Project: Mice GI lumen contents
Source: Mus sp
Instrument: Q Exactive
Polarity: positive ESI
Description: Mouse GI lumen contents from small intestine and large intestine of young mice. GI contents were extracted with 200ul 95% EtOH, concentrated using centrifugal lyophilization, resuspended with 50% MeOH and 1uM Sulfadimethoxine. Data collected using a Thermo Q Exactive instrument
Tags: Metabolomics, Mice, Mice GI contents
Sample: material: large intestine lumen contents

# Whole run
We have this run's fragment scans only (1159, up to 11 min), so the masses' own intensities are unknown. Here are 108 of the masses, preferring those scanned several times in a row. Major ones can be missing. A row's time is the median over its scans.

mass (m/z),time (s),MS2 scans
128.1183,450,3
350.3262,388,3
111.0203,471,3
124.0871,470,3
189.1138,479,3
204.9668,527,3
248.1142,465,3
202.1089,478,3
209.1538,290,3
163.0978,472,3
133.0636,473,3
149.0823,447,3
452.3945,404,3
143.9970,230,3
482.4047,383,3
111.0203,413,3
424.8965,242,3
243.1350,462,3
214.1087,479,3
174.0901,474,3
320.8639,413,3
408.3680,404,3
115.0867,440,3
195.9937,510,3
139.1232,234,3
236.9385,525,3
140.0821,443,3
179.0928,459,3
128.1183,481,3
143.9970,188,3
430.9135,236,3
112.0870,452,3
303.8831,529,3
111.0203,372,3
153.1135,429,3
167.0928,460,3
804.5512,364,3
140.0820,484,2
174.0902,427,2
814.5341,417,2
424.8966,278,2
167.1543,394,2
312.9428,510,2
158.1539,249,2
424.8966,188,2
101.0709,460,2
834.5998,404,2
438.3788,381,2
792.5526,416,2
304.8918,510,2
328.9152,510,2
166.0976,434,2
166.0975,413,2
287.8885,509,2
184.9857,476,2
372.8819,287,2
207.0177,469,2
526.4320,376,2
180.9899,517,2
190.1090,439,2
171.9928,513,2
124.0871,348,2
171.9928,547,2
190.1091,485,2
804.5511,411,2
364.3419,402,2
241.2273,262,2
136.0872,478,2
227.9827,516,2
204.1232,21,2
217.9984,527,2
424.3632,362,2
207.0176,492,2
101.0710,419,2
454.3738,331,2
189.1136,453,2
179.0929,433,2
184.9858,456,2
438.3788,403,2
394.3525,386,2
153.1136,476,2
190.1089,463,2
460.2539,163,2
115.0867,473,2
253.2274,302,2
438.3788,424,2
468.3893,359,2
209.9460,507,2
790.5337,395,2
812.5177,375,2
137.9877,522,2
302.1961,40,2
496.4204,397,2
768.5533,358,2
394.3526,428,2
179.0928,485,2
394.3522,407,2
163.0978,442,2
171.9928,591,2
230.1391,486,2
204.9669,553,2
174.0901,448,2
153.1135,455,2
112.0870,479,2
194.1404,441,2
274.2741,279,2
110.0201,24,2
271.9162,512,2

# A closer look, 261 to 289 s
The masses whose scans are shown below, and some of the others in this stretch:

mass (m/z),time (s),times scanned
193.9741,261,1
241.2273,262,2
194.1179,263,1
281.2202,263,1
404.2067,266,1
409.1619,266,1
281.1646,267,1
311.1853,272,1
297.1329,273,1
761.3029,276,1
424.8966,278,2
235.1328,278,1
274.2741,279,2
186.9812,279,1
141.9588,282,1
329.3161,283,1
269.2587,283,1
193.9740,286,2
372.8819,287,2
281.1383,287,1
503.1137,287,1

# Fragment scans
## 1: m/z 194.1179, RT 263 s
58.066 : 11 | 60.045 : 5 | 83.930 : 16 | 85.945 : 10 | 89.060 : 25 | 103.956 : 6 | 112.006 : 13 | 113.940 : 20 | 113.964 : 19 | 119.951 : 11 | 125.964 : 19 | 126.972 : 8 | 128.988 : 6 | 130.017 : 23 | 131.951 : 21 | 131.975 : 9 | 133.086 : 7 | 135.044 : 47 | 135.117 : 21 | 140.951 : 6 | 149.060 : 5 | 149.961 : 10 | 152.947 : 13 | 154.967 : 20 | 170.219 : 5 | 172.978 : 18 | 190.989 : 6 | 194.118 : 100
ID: Ion formula probably C11H16NO2+. This scan alone may not settle the call.

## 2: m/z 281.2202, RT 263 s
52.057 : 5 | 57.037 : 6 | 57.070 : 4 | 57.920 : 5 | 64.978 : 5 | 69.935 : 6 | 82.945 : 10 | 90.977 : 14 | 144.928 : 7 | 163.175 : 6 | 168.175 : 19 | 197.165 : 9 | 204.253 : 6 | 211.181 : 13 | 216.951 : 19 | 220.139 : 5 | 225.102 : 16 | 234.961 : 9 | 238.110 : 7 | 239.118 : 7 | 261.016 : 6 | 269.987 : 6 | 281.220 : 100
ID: Composition C14H30N2NaO2+; not identified further. Another ion of the same compound would help confirm this.

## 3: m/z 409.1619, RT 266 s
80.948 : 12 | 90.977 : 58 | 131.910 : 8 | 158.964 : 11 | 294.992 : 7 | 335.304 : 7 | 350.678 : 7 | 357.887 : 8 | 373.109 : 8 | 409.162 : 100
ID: Ion formula probably C22H26NaO6+. Another ion of the same compound would help confirm this.

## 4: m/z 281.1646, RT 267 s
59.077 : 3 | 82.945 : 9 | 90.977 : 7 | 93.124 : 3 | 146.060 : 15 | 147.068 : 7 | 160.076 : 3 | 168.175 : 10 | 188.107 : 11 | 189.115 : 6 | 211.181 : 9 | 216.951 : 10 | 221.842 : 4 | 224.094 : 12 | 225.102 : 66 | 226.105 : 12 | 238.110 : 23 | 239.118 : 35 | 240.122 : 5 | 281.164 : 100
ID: Ion formula probably C18H21N2O+.
Peak formulas, by exact mass:
  146.060 C9H8NO+ (C9H13N lost)
  160.076 C10H10NO+ (C8H11N lost)
  188.107 C12H14NO+ (C6H7N lost)
  224.094 C14H12N2O+•
  225.102 C14H13N2O+ (C4H8 lost)
  238.110 C15H14N2O+•
  239.118 C15H15N2O+ (C3H6 lost)
  281.164 precursor

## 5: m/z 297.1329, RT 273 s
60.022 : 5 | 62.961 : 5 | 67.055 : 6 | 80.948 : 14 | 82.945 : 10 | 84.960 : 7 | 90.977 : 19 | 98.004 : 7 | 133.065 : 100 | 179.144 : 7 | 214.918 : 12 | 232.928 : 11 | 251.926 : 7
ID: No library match. Ranked ion formulas (unconfirmed): C15H21O6+ 0.17. Small ions: 67.055 C5H7+.

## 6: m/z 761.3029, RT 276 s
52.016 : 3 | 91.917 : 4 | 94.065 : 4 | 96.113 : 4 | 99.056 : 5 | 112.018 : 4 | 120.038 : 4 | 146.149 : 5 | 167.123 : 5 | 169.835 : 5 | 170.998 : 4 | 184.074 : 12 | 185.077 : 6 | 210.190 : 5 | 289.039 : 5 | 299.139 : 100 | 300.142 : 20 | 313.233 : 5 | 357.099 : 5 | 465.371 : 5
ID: C39H45N4O12+; most likely C39H44N4O12 as [M+H]+. No structure assigned. Class: Tetrapyrroles and derivatives.
Structure candidates for C39H44N4O12 [M+H]+, most likely first:
  Bilirubin glucuronide, C=CC1=C(C)C(=Cc2[nH]c(Cc3[nH]c(C=C4NC(=O)C(C)=C4C=C)c(C)c3CCC(=O)O)c(CCC(=O)OC3OC(C(=O)O)C(O)C(O)C3O)c2C)NC1=O (0.16)
  mono(glucosyluronic acid)bilirubin, C=CC1=C(C)C(=Cc2[nH]c(Cc3[nH]c(C=C4NC(=O)C(C)=C4C=C)c(C)c3CCC(=O)OC3OC(C(=O)O)C(O)C(O)C3O)c(CCC(=O)O)c2C)NC1=O (0.15)
  C=CC1=C(C)C(=Cc2[nH]c(Cc3[nH]c(C=C4NC(=O)C(C)=C4C=C)c(C)c3CCC(=O)O)c(CCC(=O)OC3C(O)OC(C(=O)O)C(O)C3O)c2C)NC1=O (0.05)
  none of these (0.64)
Peak formulas, by exact mass:
  94.065 C6H8N+
  99.056 C4H7N2O+
  299.139 C17H19N2O3+
  357.099 C20H13N4O3+

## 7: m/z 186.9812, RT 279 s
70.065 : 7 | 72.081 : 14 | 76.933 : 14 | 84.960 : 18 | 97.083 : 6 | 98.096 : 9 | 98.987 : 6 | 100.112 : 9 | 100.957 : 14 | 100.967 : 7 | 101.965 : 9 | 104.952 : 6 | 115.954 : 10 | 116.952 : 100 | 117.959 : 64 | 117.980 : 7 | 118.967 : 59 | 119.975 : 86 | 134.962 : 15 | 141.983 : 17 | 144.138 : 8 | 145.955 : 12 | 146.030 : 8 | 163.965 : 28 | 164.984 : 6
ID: Likely inorganic or metal-containing ion.

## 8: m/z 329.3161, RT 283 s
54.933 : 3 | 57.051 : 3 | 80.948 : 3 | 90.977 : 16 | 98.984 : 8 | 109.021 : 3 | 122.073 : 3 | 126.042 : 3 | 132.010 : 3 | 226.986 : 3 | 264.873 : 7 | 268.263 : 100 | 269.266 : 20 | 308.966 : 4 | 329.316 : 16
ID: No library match. Ranked ion formulas (unconfirmed): C19H41N2O2+ 0.14.

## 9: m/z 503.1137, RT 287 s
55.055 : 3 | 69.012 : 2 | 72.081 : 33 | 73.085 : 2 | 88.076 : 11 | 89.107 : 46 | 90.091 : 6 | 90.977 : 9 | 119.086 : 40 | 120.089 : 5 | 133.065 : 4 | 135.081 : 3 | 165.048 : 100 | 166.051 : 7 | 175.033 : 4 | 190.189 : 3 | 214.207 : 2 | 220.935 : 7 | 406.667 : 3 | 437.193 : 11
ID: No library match. No confident formula. Small ions: 119.086 C9H11+, 90.091 C4H12NO+, 89.107 C4H13N2+, 88.076 C4H10NO+, 72.081 C4H10N+.

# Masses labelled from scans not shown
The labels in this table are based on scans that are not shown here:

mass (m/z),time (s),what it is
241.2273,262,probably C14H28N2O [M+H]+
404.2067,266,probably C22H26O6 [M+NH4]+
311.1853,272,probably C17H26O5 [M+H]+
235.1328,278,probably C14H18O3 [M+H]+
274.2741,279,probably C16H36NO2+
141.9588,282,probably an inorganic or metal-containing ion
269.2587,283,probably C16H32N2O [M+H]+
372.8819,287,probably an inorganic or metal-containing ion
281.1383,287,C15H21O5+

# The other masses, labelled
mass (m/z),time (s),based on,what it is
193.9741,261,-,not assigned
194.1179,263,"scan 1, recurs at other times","tentatively C11H16NO2+ (perhaps background, or a peak's tail)"
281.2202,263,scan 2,probably C14H30N2NaO2+
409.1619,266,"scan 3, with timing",probably [M+Na]+ of the molecule that gives 404.2067 (C22H26O6)
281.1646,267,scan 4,tentatively C18H21N2O+
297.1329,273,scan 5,not assigned
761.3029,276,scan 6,probably C39H44N4O12 [M+H]+
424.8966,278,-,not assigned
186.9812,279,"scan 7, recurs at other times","probably an inorganic or metal-containing ion (perhaps background, or a peak's tail)"
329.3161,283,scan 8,not assigned
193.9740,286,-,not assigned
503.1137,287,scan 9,not assigned

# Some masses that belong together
- At 266 s, 2 masses probably come from one molecule, C22H26O6: 404.2067 [M+NH4]+ and 409.1619 [M+Na]+.